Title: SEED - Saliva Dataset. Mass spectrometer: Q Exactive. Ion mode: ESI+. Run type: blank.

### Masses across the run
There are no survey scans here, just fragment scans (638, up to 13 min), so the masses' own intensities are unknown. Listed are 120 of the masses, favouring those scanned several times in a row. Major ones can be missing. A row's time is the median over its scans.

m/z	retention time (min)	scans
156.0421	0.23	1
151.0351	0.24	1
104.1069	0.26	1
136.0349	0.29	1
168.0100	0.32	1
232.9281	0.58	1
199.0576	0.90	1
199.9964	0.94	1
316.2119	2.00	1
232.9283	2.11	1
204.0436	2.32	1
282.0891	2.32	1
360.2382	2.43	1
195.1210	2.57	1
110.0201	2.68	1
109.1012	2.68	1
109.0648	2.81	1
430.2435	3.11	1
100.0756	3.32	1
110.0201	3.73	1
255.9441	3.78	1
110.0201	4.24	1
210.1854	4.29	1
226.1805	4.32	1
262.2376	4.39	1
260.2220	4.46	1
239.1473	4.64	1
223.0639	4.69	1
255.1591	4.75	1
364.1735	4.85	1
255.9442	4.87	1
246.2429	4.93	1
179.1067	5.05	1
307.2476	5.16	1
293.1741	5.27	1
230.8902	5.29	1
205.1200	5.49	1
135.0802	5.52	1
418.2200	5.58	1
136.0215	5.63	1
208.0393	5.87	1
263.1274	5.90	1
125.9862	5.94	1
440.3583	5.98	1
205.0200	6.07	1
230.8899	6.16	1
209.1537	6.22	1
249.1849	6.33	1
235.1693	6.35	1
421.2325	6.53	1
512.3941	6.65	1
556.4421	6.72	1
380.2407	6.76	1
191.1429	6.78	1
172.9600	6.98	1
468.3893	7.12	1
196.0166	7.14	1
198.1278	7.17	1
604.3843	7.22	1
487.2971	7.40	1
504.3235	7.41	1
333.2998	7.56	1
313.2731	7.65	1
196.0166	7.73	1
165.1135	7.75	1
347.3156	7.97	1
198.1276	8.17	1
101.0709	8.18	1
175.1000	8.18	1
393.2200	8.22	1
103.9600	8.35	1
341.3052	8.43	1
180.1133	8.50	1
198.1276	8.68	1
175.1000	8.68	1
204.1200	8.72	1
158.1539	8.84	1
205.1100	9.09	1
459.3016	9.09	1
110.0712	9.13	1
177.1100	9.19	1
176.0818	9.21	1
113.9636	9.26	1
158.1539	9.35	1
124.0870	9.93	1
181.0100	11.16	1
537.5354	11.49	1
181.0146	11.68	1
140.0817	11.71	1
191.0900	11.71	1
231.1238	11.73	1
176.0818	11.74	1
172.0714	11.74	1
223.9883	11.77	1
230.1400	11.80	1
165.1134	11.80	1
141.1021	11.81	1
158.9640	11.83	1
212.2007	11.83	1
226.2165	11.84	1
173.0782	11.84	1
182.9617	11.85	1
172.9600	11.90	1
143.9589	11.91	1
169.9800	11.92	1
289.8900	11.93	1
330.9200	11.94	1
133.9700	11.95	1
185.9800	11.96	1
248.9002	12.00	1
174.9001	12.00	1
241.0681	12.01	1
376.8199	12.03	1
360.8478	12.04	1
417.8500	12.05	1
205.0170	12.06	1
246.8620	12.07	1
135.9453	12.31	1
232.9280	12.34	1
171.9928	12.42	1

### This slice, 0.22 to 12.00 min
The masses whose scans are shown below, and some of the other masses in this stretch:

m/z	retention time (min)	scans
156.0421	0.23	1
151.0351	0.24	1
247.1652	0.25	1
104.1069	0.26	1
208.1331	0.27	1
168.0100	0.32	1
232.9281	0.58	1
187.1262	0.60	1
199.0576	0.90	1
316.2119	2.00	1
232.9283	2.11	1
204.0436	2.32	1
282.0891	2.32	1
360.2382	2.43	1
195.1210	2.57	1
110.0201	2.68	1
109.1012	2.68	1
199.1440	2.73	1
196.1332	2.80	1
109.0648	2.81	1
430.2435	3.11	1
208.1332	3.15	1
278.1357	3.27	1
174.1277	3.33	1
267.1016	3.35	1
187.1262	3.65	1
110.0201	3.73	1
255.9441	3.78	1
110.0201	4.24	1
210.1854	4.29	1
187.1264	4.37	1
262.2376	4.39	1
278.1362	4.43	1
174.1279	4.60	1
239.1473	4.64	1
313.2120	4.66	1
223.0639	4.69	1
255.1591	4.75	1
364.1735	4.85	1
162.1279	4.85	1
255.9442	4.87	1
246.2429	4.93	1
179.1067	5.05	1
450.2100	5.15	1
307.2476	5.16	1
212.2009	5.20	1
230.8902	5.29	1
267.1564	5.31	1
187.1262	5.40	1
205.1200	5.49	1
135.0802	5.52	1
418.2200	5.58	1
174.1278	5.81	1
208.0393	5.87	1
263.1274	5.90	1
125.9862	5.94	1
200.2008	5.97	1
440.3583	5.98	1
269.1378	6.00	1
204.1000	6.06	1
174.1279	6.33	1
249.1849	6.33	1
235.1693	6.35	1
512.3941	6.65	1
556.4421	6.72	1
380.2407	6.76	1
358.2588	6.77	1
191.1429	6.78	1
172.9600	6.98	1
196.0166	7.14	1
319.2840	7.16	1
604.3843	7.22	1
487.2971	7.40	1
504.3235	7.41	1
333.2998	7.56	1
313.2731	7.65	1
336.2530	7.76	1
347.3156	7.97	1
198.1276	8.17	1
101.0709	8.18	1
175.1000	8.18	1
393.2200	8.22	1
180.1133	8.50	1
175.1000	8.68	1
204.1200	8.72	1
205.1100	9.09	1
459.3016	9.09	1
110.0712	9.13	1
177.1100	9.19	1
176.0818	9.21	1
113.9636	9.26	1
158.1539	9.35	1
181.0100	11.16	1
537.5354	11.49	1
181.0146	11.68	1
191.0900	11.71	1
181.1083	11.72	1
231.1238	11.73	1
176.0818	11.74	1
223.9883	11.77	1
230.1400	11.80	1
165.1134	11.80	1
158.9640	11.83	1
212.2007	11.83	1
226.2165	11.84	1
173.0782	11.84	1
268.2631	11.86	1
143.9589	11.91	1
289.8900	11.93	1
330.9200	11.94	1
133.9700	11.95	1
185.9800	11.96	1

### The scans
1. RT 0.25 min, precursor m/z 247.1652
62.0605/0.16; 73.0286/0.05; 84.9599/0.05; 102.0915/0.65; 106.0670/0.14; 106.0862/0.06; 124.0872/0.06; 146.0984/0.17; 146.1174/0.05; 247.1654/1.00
Ion C11H23N2O4+, likely [M+H]+ of C11H22N2O4; structure open.
Peaks:
  m/z 247.1654 precursor
  m/z 146.1174 C7H16NO2+
  m/z 106.0862 C4H12NO2+
  m/z 102.0915 C5H12NO+
  m/z 73.0286 C3H5O2+
  m/z 62.0605 C2H8NO+

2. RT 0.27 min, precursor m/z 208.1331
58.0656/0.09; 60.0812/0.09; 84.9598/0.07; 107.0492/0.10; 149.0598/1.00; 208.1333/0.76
The ion is C12H18NO2+.
Peaks:
  m/z 208.1333 precursor
  m/z 149.0598 C9H9O2+ (C3H9N lost)
  m/z 107.0492 C7H7O+
  m/z 60.0812 C3H10N+
  m/z 58.0656 C3H8N+

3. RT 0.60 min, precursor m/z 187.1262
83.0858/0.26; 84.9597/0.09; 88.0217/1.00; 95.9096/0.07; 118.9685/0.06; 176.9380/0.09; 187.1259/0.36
[M+H]+ of C9H18N2S; a weak lead is 3-cyclohexyl-1,1-dimethylthiourea, CN(C)C(=S)NC1CCCCC1 or something close to it.
Peaks:
  m/z 187.1259 precursor
  m/z 88.0217 C3H6NS+ (C6H13N lost)
  m/z 83.0858 C6H11+
Ranked candidates for C9H18N2S [M+H]+:
  3-cyclohexyl-1,1-dimethylthiourea, CN(C)C(=S)NC1CCCCC1 0.38
  not listed 0.62

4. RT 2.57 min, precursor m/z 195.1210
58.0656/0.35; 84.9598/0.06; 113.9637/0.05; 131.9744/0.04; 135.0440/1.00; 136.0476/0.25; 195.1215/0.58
Tentatively (4-carboxyphenyl)methyl-trimethylazanium, C[N+](C)(C)Cc1ccc(C(=O)O)cc1 (C11H16NO2, [M]+). The selected precursor is its M+1 isotope peak.

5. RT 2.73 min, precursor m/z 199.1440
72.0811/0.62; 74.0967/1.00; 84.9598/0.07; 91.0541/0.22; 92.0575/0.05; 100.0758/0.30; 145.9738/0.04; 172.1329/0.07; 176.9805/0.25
The ion is C10H19N2O2+.
Peaks:
  m/z 172.1329 C9H18NO2+ (HCN lost)
  m/z 100.0758 C5H10NO+ (C5H9NO lost)
  m/z 91.0541 C7H7+
  m/z 74.0967 C4H12N+
  m/z 72.0811 C4H10N+

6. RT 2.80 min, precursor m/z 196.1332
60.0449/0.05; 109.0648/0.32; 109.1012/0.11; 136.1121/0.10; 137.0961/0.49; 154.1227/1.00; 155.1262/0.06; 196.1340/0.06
The ion is C11H18NO2+.
Peaks:
  m/z 196.1340 precursor
  m/z 154.1227 C9H16NO+ (C2H2O lost)
  m/z 137.0961 C9H13O+ (C2H5NO lost)
  m/z 136.1121 C9H14N+ (C2H4O2 lost)
  m/z 109.1012 C8H13+ (C3H5NO2 lost)
  m/z 109.0648 C7H9O+ (C4H9NO lost)
  m/z 60.0449 C2H6NO+

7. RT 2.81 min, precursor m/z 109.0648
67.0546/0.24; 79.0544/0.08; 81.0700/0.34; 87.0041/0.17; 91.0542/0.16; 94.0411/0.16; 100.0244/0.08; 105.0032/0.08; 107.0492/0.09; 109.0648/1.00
The ion is C7H9O+.
Peaks:
  m/z 109.0648 precursor
  m/z 94.0411 C6H6O+•
  m/z 91.0542 C7H7+ (H2O lost)
  m/z 81.0700 C6H9+ (CO lost)
  m/z 79.0544 C6H7+ (CH2O lost)
  m/z 67.0546 C5H7+ (C2H2O lost)

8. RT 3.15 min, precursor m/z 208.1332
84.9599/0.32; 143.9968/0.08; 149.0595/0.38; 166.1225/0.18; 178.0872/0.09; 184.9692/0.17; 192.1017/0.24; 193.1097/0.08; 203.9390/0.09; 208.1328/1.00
The ion is C12H18NO2+.
Peaks:
  m/z 208.1328 precursor
  m/z 193.1097 C11H15NO2+•
  m/z 192.1017 C11H14NO2+ (CH4 lost)
  m/z 178.0872 C10H12NO2+ (C2H6 lost)
  m/z 166.1225 C10H16NO+ (C2H2O lost)
  m/z 149.0595 C9H9O2+ (C3H9N lost)

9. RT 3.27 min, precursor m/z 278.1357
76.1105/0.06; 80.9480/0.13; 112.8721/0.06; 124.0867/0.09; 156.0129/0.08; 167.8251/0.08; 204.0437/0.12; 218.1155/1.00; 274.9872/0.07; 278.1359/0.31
Mass differences fit C2H4O2 to 218.1155. By mass alone: 124.0867 C6H10N3+. No confident formula. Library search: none.

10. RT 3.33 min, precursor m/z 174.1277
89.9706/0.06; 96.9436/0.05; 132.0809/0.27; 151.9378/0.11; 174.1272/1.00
Ion C12H16N+, likely [M+H]+ of C12H15N; structure open.
Peaks:
  m/z 174.1272 precursor
  m/z 132.0809 C9H10N+ (C3H6 lost)

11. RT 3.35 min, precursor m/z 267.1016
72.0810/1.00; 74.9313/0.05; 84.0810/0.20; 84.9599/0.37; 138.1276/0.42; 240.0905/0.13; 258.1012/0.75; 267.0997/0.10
Mass differences fit HCN to 240.0905. By mass alone: 138.1276 C9H16N+, 84.0810 C5H10N+, 72.0810 C4H10N+. Possible markers: 84.0810 (lysine or pipecolate immonium). No confident formula. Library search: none.

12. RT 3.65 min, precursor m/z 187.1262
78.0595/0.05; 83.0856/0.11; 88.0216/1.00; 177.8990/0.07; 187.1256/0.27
Ion C9H19N2S+, likely [M+H]+ of C9H18N2S; structure open.
Peaks:
  m/z 187.1256 precursor
  m/z 88.0216 C3H6NS+ (C6H13N lost)
  m/z 83.0856 C6H11+
Ranked candidates for C9H18N2S [M+H]+:
  CSCC(N)=NC1CCCCC1 (in silico) 0.04
  N,4-diethyl-4-methyl-1,3-thiazinan-2-imine, CCN=C1NC(C)(CC)CCS1 0.03
  3-butyl-2,3,6,7-tetrahydro-1,4-thiazepin-5-amine, CCCCC1CSCCC(N)=N1 0.03
  not listed 0.90

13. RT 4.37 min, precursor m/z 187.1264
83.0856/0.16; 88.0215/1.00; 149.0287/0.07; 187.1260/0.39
Ion C9H19N2S+, likely [M+H]+ of C9H18N2S; structure open.
Peaks:
  m/z 187.1260 precursor
  m/z 88.0215 C3H6NS+ (C6H13N lost)
  m/z 83.0856 C6H11+
Ranked candidates for C9H18N2S [M+H]+:
  3-cyclohexyl-1,1-dimethylthiourea, CN(C)C(=S)NC1CCCCC1 0.05
  CSCC(N)=NC1CCCCC1 (in silico) 0.04
  N,4-diethyl-4-methyl-1,3-thiazinan-2-imine, CCN=C1NC(C)(CC)CCS1 0.03
  not listed 0.88

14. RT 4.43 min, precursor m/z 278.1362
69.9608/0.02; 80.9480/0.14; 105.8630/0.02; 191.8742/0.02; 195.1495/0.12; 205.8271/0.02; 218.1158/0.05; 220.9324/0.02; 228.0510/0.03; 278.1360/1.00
The ion is C13H21NNaO4+. This ion alone may not settle the call.

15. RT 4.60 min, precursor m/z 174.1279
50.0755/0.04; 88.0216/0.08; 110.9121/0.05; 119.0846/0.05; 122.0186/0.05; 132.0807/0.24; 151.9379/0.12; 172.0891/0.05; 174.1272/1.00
Ion C12H16N+, likely [M+H]+ of C12H15N; structure open.

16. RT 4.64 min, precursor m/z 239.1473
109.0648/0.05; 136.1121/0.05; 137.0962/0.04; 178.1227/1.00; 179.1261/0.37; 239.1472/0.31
Ion C13H20NO3+, likely [M+H]+ of C13H19NO3; structure open. The selected precursor is its M+1 isotope peak.

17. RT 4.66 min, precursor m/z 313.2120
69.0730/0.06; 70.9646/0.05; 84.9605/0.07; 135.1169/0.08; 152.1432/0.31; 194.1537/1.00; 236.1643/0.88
Ion formula probably C16H29N2O4+. This ion alone may not settle the call.
Peaks:
  m/z 236.1643 C14H22NO2+ (C2H7NO2 lost)
  m/z 194.1537 C12H20NO+
  m/z 152.1432 C10H18N+
  m/z 135.1169 C10H15+

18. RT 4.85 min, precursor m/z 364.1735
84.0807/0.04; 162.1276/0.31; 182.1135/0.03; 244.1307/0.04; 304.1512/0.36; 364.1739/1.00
Ion C17H27NNaO6+, likely [M+Na]+ of C17H27NO6; structure open.
Peaks:
  m/z 364.1739 precursor
  m/z 304.1512 C15H23NNaO4+ (C2H4O2 lost)
  m/z 244.1307 C13H19NNaO2+
  m/z 162.1276 C11H16N+
  m/z 84.0807 C5H10N+

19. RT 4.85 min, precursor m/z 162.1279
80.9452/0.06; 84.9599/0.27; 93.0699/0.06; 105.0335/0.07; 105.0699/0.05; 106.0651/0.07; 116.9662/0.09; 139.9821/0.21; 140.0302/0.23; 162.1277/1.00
Ion formula probably C11H16N+. This scan alone may not settle the call.

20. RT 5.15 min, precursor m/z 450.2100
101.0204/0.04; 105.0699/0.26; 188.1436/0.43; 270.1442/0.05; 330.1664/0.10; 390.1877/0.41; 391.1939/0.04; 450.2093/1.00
Mass differences fit C2H4O2 to 390.1877. By mass alone: 105.0699 C8H9+. Ranked ion formulas (unconfirmed): C21H33NNaO8+ 0.45. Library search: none.

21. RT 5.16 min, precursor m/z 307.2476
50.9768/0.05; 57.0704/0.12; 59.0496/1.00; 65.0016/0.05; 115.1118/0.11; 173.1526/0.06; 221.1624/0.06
Ion C16H35O5+, likely [M+H]+ of C16H34O5; structure open. Likely class: Organooxygen compounds.
Peaks:
  m/z 115.1118 C7H15O+
  m/z 65.0016 C4HO+
  m/z 59.0496 C3H7O+
  m/z 57.0704 C4H9+

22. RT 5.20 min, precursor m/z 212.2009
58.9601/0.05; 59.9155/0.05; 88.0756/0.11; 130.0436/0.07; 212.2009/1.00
Ion C13H26NO+, likely [M+H]+ of C13H25NO; structure open.

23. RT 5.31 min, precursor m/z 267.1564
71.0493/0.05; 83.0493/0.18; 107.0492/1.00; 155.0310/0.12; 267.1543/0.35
Ion C13H24NaO4+, likely [M+Na]+ of C13H24O4; structure open.
Peaks:
  m/z 267.1543 precursor
  m/z 155.0310 C5H8NaO4+
  m/z 107.0492 C7H7O+
  m/z 83.0493 C5H7O+
  m/z 71.0493 C4H7O+

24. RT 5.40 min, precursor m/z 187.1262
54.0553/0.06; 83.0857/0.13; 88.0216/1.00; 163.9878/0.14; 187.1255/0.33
Ion C9H19N2S+, likely [M+H]+ of C9H18N2S; structure open.
Peaks:
  m/z 187.1255 precursor
  m/z 88.0216 C3H6NS+ (C6H13N lost)
  m/z 83.0857 C6H11+
Ranked candidates for C9H18N2S [M+H]+:
  3-(2-methylpropyl)-2,3,6,7-tetrahydro-1,4-thiazepin-5-amine, CC(C)CC1CSCCC(N)=N1 0.05
  3-butyl-2,3,6,7-tetrahydro-1,4-thiazepin-5-amine, CCCCC1CSCCC(N)=N1 0.05
  CSCC(N)=NC1CCCCC1 (in silico) 0.04
  not listed 0.86

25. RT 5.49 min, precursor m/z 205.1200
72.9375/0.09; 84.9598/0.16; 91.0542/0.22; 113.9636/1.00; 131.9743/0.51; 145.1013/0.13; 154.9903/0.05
No confident formula. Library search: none.

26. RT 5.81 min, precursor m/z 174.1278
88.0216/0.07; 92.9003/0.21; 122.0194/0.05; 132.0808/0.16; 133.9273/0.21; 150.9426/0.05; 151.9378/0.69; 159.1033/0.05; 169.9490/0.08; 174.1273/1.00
Ion formula probably C12H16N+.

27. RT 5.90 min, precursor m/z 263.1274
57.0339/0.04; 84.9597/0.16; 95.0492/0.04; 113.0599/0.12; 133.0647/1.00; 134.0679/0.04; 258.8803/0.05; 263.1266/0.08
The ion is C15H19O4+. Likely class: Benzene and substituted derivatives.
Peaks:
  m/z 263.1266 precursor
  m/z 133.0647 C9H9O+
  m/z 113.0599 C6H9O2+
  m/z 95.0492 C6H7O+
  m/z 57.0339 C3H5O+

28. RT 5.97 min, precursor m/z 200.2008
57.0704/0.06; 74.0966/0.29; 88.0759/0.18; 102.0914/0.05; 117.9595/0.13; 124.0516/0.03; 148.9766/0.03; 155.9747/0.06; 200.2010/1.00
Ion C12H26NO+, likely [M+H]+ of C12H25NO; structure open. Likely class: Fatty Acyls.
Peaks:
  m/z 200.2010 precursor
  m/z 102.0914 C5H12NO+ (C7H14 lost)
  m/z 88.0759 C4H10NO+
  m/z 74.0966 C4H12N+
  m/z 57.0704 C4H9+
Ranked candidates for C12H25NO [M+H]+:
  N,N-diethyloctanamide, CCCCCCCC(=O)N(CC)CC 0.09
  Dodecanamide, CCCCCCCCCCCC(N)=O 0.07
  not listed 0.84

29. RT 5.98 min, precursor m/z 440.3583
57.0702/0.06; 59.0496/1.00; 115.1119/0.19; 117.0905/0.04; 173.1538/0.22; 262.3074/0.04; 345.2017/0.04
Ion C22H50NO7+, likely [M+NH4]+ of C22H46O7; structure open. Likely class: Organooxygen compounds.
Peaks:
  m/z 173.1538 C10H21O2+
  m/z 117.0905 C6H13O2+
  m/z 115.1119 C7H15O+
  m/z 59.0496 C3H7O+
  m/z 57.0702 C4H9+
Ranked candidates for C22H46O7 [M+NH4]+:
  CCCCOCC(C)OCC(C)OCC(C)OCC(C)OCC(C)OCC(C)O 0.44
  CCCCOC(C)COC(C)COC(C)COC(C)COC(C)COC(C)CO 0.14
  CC(C)COC(C)COC(C)COC(C)COC(C)COC(C)COC(C)CO 0.05
  not listed 0.37

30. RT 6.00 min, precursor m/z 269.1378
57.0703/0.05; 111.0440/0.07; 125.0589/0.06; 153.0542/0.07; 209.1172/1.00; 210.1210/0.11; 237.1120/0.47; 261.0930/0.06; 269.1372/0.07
Ion C14H21O5+, likely [M+H]+ of C14H20O5; structure open.
Peaks:
  m/z 269.1372 precursor
  m/z 237.1120 C13H17O4+ (CH4O lost)
  m/z 209.1172 C12H17O3+ (C2H4O2 lost)
  m/z 153.0542 C8H9O3+
  m/z 125.0589 C7H9O2+
  m/z 111.0440 C6H7O2+
  m/z 57.0703 C4H9+
Ranked candidates for C14H20O5 [M+H]+:
  methyl 5-(4,4-dimethyl-2,6-dioxocyclohexyl)-5-oxopentanoate, COC(=O)CCCC(=O)C1C(=O)CC(C)(C)CC1=O 0.17
  COC(=O)CC1CCOC(=O)C12CC(C)(C)CC2=O 0.12
  COC(=O)CCC(O)=C1C(=O)CC(C)(C)C(C)C1=O (in silico) 0.04
  not listed 0.67

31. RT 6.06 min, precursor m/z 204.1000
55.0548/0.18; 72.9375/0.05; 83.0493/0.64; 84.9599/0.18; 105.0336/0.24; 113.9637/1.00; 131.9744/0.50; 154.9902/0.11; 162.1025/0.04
By mass alone: 83.0493 C5H7O+, 55.0548 C4H7+. No confident formula. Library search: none.

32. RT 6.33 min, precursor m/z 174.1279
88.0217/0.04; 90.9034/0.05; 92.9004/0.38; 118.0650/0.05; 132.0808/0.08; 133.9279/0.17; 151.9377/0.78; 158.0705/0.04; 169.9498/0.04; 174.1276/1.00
Ion formula probably C12H16N+.

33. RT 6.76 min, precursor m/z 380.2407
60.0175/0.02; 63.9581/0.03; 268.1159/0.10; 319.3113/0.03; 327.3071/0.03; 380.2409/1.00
Ion formula probably C19H35NNaO5+.
Peaks:
  m/z 380.2409 precursor
  m/z 268.1159 C11H19NNaO5+

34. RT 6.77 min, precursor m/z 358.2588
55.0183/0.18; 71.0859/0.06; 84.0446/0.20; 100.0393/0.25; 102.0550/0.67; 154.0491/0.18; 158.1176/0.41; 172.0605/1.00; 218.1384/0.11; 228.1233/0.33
Ion C19H36NO5+, likely [M+H]+ of C19H35NO5; structure open. Likely class: Carboxylic acids and derivatives.
Peaks:
  m/z 228.1233 C11H18NO4+
  m/z 218.1384 C10H20NO4+
  m/z 172.0605 C7H10NO4+
  m/z 158.1176 C8H16NO2+
  m/z 154.0491 C7H8NO3+
  m/z 102.0550 C4H8NO2+
  m/z 100.0393 C4H6NO2+
  m/z 84.0446 C4H6NO+
  m/z 71.0859 C5H11+
  m/z 55.0183 C3H3O+

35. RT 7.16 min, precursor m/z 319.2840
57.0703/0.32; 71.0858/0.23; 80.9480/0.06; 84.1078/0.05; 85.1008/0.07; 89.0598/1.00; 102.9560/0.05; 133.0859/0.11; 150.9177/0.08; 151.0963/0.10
C18H38O4, seen as [M+H]+. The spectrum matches Triethylene Glycol Monododecyl Ether, CCCCCCCCCCCCOCCOCCOCCO (MSI level 2). Branching and double-bond position are not determined by this spectrum.
Peaks:
  m/z 151.0963 C6H15O4+
  m/z 85.1008 C6H13+
  m/z 71.0858 C5H11+
  m/z 57.0703 C4H9+

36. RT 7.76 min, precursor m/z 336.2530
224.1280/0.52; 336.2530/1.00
Ion C20H34NO3+, likely [M+H]+ of C20H33NO3; structure open.
Peaks:
  m/z 336.2530 precursor
  m/z 224.1280 C12H18NO3+

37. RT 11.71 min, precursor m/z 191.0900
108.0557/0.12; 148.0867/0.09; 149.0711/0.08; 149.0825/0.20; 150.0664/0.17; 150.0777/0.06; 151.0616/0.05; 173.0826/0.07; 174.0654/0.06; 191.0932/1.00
The ion is C9H11N4O+.
Peaks:
  m/z 191.0932 precursor
  m/z 174.0654 C9H8N3O+ (NH3 lost)
  m/z 173.0826 C9H9N4+ (H2O lost)
  m/z 151.0616 C6H7N4O+ (C3H4 lost)
  m/z 150.0664 C7H8N3O+ (C2H3N lost)
  m/z 149.0825 C7H9N4+ (C2H2O lost)
  m/z 149.0711 C8H9N2O+ (CH2N2 lost)
  m/z 148.0867 C8H10N3+ (HNCO lost)
  m/z 108.0557 C5H6N3+ (C4H5NO lost)

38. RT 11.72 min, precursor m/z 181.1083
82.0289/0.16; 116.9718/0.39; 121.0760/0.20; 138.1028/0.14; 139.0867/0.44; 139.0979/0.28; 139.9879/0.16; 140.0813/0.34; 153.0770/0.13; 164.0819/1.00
The ion is C8H13N4O+.
Peaks:
  m/z 164.0819 C8H10N3O+ (NH3 lost)
  m/z 153.0770 C6H9N4O+ (C2H4 lost)
  m/z 140.0813 C6H10N3O+ (C2H3N lost)
  m/z 139.0979 C6H11N4+ (C2H2O lost)
  m/z 139.0867 C7H11N2O+ (CH2N2 lost)
  m/z 138.1028 C7H12N3+ (HNCO lost)
  m/z 121.0760 C7H9N2+ (CH4N2O lost)
  m/z 82.0289 C4H4NO+ (C4H9N3 lost)

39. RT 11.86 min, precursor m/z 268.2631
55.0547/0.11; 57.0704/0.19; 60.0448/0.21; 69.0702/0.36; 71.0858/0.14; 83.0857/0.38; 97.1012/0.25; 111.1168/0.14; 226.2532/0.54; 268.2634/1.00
Ion formula probably C17H34NO+.
Peaks:
  m/z 268.2634 precursor
  m/z 226.2532 C15H32N+ (C2H2O lost)
  m/z 111.1168 C8H15+
  m/z 97.1012 C7H13+
  m/z 83.0857 C6H11+
  m/z 71.0858 C5H11+
  m/z 69.0702 C5H9+
  m/z 60.0448 C2H6NO+
  m/z 57.0704 C4H9+
  m/z 55.0547 C4H7+

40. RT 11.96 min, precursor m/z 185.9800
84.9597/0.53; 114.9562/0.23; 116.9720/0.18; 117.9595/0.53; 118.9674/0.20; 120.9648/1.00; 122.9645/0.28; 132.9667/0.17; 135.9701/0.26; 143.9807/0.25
Likely inorganic or metal-containing ion.

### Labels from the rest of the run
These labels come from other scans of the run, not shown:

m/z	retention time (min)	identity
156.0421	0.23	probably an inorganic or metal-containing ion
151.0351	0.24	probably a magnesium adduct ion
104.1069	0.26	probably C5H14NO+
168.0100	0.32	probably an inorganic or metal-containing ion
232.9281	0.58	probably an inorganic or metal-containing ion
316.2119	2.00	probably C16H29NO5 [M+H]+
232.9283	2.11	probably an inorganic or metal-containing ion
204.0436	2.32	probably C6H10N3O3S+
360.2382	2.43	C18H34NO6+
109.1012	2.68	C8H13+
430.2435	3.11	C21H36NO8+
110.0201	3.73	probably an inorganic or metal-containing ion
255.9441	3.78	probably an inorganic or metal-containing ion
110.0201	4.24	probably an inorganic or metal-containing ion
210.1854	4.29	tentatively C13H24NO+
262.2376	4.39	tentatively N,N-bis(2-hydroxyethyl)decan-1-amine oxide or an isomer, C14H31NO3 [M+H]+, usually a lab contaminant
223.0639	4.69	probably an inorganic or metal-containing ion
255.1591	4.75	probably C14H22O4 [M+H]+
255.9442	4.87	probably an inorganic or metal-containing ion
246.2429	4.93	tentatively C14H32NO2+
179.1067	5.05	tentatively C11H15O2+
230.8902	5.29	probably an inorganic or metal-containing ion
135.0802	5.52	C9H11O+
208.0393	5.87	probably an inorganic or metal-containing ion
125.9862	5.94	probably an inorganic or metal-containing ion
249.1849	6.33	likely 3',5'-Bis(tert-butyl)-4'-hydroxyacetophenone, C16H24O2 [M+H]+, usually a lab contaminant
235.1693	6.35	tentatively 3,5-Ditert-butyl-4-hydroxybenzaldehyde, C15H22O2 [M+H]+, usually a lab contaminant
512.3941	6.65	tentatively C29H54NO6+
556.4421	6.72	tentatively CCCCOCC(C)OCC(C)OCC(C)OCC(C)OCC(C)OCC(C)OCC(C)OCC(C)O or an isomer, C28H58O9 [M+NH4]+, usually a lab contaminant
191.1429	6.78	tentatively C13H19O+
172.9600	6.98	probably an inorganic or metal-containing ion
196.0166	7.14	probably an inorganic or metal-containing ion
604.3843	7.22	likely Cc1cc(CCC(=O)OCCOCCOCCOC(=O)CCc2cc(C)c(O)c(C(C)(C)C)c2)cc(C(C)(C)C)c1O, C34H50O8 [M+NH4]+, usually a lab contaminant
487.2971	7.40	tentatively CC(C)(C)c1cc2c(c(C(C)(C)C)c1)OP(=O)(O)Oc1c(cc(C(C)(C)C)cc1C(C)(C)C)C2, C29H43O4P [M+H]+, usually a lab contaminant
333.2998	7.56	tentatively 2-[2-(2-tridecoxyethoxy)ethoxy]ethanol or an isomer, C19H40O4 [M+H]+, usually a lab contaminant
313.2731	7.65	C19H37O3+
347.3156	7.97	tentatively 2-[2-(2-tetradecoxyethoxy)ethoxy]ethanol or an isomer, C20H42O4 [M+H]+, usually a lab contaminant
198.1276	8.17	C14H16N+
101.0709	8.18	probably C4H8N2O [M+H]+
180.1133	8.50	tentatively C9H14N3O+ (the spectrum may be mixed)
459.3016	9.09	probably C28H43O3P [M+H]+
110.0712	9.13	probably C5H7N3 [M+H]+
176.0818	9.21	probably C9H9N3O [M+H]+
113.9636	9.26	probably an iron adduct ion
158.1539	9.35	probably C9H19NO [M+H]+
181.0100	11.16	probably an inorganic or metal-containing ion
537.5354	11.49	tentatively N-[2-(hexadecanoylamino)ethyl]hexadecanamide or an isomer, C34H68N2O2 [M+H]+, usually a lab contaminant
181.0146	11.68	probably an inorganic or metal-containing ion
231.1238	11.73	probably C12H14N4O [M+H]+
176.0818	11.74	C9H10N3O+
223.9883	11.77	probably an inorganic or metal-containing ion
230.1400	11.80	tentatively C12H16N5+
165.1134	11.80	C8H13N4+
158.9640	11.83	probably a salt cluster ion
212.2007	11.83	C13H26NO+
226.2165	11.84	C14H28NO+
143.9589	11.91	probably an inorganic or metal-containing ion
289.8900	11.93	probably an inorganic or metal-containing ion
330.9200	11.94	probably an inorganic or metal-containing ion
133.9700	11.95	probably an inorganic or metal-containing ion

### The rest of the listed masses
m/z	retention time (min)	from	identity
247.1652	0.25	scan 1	probably C11H22N2O4 [M+H]+
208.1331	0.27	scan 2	C12H18NO2+
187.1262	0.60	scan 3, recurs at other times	tentatively 3-cyclohexyl-1,1-dimethylthiourea or an isomer, C9H18N2S [M+H]+ (perhaps background, or a peak's tail)
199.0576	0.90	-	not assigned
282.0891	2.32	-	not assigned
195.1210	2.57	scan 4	perhaps an isotope peak of C11H16NO2+
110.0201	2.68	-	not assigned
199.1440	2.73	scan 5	C10H19N2O2+
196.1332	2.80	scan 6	C11H18NO2+
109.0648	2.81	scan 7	C7H9O+
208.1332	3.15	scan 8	C12H18NO2+
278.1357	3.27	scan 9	not assigned
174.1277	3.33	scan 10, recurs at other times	probably C12H15N [M+H]+ (perhaps background, or a peak's tail)
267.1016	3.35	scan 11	not assigned
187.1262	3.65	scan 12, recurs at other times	probably C9H18N2S [M+H]+ (perhaps background, or a peak's tail)
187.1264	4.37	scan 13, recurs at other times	probably C9H18N2S [M+H]+ (perhaps background, or a peak's tail)
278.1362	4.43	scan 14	probably C13H21NNaO4+
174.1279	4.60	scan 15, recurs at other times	probably C12H15N [M+H]+ (perhaps background, or a peak's tail)
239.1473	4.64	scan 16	perhaps an isotope peak of C13H20NO3+
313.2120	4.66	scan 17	tentatively C16H29N2O4+
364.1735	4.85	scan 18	probably C17H27NO6 [M+Na]+
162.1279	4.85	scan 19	tentatively C11H16N+
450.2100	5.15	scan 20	not assigned
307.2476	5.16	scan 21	probably C16H34O5 [M+H]+
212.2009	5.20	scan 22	probably C13H25NO [M+H]+
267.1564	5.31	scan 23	probably C13H24O4 [M+Na]+
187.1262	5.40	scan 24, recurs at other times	probably C9H18N2S [M+H]+ (perhaps background, or a peak's tail)
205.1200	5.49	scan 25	not assigned
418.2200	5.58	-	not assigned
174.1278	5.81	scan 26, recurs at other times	tentatively C12H16N+ (perhaps background, or a peak's tail)
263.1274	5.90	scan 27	C15H19O4+
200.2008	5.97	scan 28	probably C12H25NO [M+H]+
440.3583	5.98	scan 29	probably C22H46O7 [M+NH4]+
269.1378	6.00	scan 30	probably C14H20O5 [M+H]+
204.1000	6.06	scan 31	not assigned
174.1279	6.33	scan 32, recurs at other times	tentatively C12H16N+ (perhaps background, or a peak's tail)
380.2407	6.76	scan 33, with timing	probably [M+Na]+ of the molecule that gives 358.2588 (C19H35NO5)
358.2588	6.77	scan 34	probably C19H35NO5 [M+H]+
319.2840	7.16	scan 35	putatively Triethylene Glycol Monododecyl Ether or an isomer, C18H38O4 [M+H]+, usually a lab contaminant
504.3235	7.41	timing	probably [M+NH4]+ of the molecule that gives 487.2971 (C29H43O4P), usually a lab contaminant
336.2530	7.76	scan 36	probably C20H33NO3 [M+H]+
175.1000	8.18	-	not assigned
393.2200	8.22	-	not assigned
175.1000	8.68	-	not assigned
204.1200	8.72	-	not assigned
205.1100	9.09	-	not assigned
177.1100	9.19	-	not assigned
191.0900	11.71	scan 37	C9H11N4O+
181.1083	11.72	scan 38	C8H13N4O+
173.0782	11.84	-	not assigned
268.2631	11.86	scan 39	tentatively C17H34NO+
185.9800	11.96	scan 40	probably an inorganic or metal-containing ion

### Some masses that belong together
- At 6.77 min, 2 masses probably come from one molecule, C19H35NO5: 358.2588 [M+H]+ and 380.2407 [M+Na]+.
- At 7.40 min, 2 masses probably come from one molecule, tentatively CC(C)(C)c1cc2c(c(C(C)(C)C)c1)OP(=O)(O)Oc1c(cc(C(C)(C)C)cc1C(C)(C)C)C2 (C29H43O4P), usually a lab contaminant: 487.2971 [M+H]+ and 504.3235 [M+NH4]+.